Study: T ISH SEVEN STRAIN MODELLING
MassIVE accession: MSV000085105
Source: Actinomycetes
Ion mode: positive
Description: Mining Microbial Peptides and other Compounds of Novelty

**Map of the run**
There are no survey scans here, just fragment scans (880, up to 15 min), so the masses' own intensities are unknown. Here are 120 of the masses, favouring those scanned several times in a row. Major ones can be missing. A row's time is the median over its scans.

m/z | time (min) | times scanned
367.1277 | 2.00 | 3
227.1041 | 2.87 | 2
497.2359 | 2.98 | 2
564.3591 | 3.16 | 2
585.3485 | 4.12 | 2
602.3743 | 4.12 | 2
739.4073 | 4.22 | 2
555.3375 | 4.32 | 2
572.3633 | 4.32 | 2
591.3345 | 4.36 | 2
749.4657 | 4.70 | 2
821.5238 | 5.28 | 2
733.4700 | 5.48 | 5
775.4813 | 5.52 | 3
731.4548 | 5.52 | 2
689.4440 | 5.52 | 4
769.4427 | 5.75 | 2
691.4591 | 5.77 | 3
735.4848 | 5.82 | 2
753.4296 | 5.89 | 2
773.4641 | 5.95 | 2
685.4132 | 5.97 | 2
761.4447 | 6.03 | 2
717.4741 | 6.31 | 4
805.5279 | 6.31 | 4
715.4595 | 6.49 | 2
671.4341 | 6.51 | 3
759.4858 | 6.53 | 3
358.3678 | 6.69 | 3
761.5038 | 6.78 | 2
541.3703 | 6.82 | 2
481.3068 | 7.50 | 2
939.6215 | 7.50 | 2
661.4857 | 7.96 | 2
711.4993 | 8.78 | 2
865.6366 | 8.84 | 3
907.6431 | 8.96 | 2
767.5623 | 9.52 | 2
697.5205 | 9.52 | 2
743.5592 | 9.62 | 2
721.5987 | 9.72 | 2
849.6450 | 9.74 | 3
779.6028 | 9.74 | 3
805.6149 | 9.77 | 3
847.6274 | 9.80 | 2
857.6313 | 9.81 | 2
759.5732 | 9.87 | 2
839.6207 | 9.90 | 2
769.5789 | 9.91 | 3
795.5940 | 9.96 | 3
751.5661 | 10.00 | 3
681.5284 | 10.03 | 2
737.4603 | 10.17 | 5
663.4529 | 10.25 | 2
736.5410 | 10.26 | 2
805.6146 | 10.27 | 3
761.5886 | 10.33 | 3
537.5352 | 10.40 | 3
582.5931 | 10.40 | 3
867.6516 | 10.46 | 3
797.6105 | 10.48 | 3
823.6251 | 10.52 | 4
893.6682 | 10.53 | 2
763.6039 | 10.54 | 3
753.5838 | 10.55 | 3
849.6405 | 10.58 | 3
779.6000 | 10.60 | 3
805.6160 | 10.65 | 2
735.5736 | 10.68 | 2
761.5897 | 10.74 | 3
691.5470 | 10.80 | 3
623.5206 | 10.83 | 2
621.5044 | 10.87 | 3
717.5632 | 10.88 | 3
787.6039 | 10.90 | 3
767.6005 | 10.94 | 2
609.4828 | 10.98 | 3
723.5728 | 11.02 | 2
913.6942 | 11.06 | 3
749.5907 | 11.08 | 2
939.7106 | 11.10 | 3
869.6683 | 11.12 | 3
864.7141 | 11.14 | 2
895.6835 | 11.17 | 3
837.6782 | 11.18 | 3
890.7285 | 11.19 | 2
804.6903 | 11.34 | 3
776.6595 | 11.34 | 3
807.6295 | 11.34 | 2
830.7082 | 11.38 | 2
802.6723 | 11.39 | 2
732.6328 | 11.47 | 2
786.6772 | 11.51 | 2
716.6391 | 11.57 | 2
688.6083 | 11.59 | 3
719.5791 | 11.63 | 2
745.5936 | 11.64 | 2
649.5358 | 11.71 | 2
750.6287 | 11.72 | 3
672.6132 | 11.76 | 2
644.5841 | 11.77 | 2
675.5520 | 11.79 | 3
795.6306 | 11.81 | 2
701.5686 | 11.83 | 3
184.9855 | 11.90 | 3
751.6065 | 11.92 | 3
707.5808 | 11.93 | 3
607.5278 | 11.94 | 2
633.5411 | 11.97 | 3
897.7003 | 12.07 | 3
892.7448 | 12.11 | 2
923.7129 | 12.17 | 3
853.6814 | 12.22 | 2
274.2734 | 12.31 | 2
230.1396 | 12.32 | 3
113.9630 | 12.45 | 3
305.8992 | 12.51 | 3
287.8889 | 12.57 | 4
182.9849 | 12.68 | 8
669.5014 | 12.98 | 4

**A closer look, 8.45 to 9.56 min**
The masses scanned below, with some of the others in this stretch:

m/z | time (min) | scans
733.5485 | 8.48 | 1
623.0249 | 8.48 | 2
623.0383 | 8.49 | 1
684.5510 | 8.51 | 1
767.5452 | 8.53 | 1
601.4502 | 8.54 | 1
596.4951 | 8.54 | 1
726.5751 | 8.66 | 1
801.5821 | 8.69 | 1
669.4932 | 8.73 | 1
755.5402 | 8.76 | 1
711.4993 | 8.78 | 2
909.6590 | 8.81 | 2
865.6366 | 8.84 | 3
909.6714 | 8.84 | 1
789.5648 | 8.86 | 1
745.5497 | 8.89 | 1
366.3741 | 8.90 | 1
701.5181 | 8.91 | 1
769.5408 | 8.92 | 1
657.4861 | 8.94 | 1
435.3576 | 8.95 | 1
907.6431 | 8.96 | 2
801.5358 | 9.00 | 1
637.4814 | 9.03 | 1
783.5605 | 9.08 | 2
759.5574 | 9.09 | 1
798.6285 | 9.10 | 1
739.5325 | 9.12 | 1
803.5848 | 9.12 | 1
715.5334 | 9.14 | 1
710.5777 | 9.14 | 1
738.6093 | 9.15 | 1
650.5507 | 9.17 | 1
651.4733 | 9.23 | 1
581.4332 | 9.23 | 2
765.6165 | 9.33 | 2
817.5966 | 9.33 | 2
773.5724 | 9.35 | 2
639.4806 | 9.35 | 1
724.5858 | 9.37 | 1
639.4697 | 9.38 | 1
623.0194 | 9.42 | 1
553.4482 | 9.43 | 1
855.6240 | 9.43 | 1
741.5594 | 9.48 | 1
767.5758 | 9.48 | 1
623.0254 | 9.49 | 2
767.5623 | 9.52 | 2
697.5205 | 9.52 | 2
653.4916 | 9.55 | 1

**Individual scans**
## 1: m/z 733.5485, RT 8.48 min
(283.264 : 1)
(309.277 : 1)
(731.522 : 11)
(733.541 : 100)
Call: Tentative composition C38H78NaO11+. This ion alone may not settle the call.

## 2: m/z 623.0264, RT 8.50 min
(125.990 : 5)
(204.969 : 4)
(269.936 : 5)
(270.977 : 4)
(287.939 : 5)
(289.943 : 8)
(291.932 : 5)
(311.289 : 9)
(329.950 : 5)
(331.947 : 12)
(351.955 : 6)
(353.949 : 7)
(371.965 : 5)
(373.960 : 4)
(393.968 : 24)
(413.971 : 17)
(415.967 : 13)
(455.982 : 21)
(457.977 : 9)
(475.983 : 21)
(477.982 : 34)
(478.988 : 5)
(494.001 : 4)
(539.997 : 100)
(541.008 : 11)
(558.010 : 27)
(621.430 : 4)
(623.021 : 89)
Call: Reads as inorganic or metal-containing ion. (p = 0.80)

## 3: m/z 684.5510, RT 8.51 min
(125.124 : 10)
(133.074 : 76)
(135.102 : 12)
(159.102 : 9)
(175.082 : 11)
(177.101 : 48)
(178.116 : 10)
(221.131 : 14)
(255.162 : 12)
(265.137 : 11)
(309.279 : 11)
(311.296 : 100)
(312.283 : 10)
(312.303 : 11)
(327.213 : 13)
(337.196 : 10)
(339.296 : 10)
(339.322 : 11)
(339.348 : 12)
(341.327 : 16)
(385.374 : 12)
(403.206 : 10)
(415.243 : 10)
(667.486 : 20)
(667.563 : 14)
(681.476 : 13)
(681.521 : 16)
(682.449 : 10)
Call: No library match. No formula scored well. By mass alone: 135.102 C6H15O3+.

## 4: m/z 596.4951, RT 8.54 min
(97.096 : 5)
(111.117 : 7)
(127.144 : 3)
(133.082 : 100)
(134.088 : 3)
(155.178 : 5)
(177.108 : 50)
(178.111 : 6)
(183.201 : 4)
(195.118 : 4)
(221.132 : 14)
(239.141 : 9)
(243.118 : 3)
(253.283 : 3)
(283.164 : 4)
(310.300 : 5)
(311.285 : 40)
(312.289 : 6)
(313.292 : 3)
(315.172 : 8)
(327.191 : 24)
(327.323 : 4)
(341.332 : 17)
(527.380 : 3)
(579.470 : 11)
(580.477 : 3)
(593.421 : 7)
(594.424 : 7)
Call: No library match. No formula scored well. Mass differences fit NH3 to 579.470. By mass alone: 155.178 C11H23+, 111.117 C8H15+.

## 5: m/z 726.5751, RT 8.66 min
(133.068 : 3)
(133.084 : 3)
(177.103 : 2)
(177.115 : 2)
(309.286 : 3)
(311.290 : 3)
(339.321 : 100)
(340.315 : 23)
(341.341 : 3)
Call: Tentative composition C38H80NO11+. This scan alone may not settle the call. Much of the strong signal is not assigned to this ion.

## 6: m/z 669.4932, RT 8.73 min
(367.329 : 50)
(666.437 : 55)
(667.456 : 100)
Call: Tentative composition C35H71N2NaO6P+.

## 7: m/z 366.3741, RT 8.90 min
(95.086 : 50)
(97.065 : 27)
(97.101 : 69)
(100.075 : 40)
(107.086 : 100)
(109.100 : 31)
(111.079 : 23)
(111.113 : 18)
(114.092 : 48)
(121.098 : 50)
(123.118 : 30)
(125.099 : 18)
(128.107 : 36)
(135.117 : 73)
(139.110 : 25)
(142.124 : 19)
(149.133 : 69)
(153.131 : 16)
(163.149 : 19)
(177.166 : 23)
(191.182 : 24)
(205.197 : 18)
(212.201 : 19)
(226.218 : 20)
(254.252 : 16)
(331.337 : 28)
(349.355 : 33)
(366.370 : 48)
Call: A weak lead: FA 24:1 amide, C24H47NO, [M+H]+. (p = 0.51).
Fragment ions:
366.370 C24H48NO+ precursor
331.337 C24H43+ loss of H2O + NH3
212.201 C13H26NO+
163.149 C12H19+
149.133 C11H17+
139.110 C9H15O+
135.117 C10H15+
128.107 C7H14NO+
114.092 C6H12NO+
111.079 C7H11O+
109.100 C8H13+
107.086 C8H11+
100.075 C5H10NO+
97.101 C7H13+
97.065 C6H9O+
95.086 C7H11+

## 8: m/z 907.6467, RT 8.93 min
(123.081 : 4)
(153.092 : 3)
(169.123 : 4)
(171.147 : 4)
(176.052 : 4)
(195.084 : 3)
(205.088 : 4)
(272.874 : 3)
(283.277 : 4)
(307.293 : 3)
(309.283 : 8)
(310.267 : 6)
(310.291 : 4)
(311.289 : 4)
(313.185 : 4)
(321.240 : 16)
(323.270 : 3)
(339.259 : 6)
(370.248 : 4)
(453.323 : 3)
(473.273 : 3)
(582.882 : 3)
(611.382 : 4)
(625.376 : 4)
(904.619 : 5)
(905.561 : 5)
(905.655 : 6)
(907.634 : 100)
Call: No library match. No formula scored well. By mass alone: 169.123 C10H17O2+, 123.081 C8H11O+.

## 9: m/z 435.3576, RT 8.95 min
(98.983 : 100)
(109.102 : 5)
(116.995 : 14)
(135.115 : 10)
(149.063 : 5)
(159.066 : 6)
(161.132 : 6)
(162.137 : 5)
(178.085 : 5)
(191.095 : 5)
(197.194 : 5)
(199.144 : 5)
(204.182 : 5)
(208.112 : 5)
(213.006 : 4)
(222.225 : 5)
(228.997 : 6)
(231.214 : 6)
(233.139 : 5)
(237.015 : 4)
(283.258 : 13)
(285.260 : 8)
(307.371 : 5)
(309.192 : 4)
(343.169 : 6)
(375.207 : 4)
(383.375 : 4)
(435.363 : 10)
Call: [M+H]+ of C24H51O4P; best candidate, uncertain: Tris(2-ethylhexyl)phosphate, CCCCC(CC)COP(=O)(OCC(CC)CCCC)OCC(CC)CCCC. This ion alone may not settle the call. (p = 0.52).
Fragment ions:
435.363 C24H52O4P+ precursor
161.132 C12H17+
109.102 C8H13+
98.983 H4O4P+

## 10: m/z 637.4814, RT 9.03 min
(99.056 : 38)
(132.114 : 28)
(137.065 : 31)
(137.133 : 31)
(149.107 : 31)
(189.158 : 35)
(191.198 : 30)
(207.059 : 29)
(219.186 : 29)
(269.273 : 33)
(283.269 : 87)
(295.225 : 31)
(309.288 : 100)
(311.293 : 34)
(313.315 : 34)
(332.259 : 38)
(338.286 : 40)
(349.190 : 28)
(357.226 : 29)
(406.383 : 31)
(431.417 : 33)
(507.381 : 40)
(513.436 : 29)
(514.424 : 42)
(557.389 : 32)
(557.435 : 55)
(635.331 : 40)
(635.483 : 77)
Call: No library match. No formula scored well. By mass alone: 137.133 C10H17+, 132.114 C5H14N3O+, 99.056 C4H7N2O+.

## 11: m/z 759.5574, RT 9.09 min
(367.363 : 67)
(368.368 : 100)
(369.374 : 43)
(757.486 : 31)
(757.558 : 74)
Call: Composition C40H80NaO11+; not identified further. This ion alone may not settle the call.

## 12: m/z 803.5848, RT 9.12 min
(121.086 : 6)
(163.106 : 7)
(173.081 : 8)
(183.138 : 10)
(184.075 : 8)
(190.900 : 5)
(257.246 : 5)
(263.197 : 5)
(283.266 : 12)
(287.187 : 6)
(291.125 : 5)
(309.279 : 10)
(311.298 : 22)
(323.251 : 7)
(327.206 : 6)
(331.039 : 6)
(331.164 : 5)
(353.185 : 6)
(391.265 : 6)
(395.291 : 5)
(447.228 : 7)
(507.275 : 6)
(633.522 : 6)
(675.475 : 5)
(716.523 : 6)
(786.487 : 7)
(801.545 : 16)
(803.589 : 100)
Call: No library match. No formula scored well. By mass alone: 163.106 C6H15N2O3+, 121.086 C5H13O3+.

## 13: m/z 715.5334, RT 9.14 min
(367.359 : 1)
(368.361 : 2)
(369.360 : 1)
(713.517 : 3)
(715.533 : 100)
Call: Composition C38H76NaO10+; not identified further. This ion alone may not settle the call.

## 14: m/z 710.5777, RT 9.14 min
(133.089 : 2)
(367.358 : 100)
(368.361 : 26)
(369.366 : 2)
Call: [M+NH4]+ of C38H76O10; a weak lead is CCCCCCCCCCCCCCCCCCCCCC(=O)OCCOCCOCCOCCOCCOCCOCCOCCO or something close to it. (p = 0.70). Class: Fatty Acyls.
Fragment ions:
367.358 C24H47O2+

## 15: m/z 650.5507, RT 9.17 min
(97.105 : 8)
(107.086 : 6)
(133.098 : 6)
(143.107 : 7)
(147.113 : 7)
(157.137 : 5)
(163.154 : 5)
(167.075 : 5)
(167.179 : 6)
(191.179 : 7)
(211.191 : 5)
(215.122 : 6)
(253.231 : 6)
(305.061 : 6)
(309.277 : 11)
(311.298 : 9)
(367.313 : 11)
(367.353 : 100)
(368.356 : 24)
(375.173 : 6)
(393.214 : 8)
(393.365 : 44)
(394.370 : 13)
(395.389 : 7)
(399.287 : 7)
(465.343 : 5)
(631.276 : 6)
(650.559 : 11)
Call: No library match. No formula scored well. By mass alone: 167.179 C12H23+, 143.107 C8H15O2+, 107.086 C8H11+.

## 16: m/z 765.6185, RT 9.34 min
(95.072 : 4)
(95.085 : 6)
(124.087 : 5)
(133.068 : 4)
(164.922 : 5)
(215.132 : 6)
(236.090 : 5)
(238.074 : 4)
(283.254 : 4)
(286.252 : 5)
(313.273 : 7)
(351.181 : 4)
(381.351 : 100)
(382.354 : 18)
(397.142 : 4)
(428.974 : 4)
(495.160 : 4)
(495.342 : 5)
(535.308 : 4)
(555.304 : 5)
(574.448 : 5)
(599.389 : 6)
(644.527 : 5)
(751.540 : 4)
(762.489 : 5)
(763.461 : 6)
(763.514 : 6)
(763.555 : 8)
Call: [M+Na]+ of C44H86O8; a weak lead is CCCCCCCCCCCCCCCCCC(=O)OCCOCCOCCOCCOCCOC(=O)CCCCCCCCCCCCCCC or something close to it. This ion alone may not settle the call. (p = 0.66).
Fragment ions:
313.273 C19H37O3+
95.085 C7H11+

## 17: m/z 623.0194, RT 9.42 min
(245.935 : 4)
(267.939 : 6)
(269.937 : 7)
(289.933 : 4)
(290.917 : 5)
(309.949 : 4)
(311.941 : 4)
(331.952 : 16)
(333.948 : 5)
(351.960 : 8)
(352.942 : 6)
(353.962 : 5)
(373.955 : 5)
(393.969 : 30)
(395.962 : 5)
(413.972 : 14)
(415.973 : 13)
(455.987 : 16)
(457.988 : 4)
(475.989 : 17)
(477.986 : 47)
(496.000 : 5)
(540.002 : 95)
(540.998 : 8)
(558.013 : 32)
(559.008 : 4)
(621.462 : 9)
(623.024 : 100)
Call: Reads as inorganic or metal-containing ion. (p = 0.80)

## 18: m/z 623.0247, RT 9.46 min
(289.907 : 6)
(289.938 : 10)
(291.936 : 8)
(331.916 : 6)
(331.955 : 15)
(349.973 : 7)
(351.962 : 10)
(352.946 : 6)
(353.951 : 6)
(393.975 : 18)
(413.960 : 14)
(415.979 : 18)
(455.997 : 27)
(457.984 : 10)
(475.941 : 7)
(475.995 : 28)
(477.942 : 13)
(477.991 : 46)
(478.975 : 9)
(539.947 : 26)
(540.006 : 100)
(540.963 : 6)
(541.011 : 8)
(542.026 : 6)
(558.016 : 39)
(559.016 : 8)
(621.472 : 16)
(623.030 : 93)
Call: Reads as inorganic or metal-containing ion. This scan alone may not settle the call. (p = 0.78)

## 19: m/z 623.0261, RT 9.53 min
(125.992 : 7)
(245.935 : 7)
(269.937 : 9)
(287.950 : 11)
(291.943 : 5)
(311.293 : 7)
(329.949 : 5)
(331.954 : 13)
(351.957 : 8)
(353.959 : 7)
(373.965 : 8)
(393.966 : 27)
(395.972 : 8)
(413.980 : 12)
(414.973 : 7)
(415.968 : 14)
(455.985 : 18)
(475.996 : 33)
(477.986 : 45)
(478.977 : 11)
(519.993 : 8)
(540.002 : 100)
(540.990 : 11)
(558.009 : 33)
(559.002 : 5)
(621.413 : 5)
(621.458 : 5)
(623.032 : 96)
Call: Reads as inorganic or metal-containing ion. This scan alone may not settle the call. (p = 0.78)

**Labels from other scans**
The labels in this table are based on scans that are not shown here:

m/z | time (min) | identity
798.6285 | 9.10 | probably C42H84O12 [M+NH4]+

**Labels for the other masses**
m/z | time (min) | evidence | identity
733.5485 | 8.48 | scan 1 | tentatively C38H78NaO11+
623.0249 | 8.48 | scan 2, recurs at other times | probably an inorganic or metal-containing ion (perhaps background, or a peak's tail)
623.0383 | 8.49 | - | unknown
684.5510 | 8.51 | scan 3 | unknown
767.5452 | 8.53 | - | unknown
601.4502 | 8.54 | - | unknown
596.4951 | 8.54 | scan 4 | unknown
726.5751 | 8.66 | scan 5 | tentatively C38H80NO11+ (the spectrum may be mixed)
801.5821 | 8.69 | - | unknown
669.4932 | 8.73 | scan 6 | tentatively C35H71N2NaO6P+
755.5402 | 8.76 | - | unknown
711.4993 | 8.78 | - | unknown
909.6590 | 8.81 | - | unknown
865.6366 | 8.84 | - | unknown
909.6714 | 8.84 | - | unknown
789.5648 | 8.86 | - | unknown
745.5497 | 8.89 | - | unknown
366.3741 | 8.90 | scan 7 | tentatively FA 24:1 amide, C24H47NO [M+H]+, usually a lab contaminant
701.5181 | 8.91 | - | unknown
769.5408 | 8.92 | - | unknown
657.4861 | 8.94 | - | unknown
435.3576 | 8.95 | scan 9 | tentatively Tris(2-ethylhexyl)phosphate, C24H51O4P [M+H]+, usually a lab contaminant
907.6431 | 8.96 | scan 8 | unknown
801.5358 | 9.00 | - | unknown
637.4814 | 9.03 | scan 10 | unknown
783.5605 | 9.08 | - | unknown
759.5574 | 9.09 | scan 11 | probably C40H80NaO11+
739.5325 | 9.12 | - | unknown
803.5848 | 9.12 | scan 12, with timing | probably [M+Na]+ of the molecule that gives 798.6285 (C42H84O12)
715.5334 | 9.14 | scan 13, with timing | probably [M+Na]+ of the molecule that gives 710.5777 (C38H76O10), usually a lab contaminant
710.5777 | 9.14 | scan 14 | tentatively CCCCCCCCCCCCCCCCCCCCCC(=O)OCCOCCOCCOCCOCCOCCOCCOCCO or an isomer, C38H76O10 [M+NH4]+, usually a lab contaminant
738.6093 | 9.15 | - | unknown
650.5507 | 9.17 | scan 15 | unknown
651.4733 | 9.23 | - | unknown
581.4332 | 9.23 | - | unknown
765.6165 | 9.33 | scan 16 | tentatively CCCCCCCCCCCCCCCCCC(=O)OCCOCCOCCOCCOCCOC(=O)CCCCCCCCCCCCCCC or an isomer, C44H86O8 [M+Na]+, usually a lab contaminant
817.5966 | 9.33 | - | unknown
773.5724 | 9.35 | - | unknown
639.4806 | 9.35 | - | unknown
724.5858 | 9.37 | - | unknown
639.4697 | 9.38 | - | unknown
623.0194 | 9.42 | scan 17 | probably an inorganic or metal-containing ion
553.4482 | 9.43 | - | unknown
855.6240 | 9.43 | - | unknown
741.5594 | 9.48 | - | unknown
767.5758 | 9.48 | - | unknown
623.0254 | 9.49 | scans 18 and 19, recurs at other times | probably an inorganic or metal-containing ion (perhaps background, or a peak's tail)
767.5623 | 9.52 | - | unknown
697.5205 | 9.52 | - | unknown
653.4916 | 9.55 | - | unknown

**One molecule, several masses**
- At 9.10 min, 2 masses probably come from one molecule, C42H84O12: 798.6285 [M+NH4]+ and 803.5848 [M+Na]+.
- At 9.14 min, 2 masses probably come from one molecule, tentatively CCCCCCCCCCCCCCCCCCCCCC(=O)OCCOCCOCCOCCOCCOCCOCCOCCO or an isomer (C38H76O10), usually a lab contaminant: 710.5777 [M+NH4]+ and 715.5334 [M+Na]+.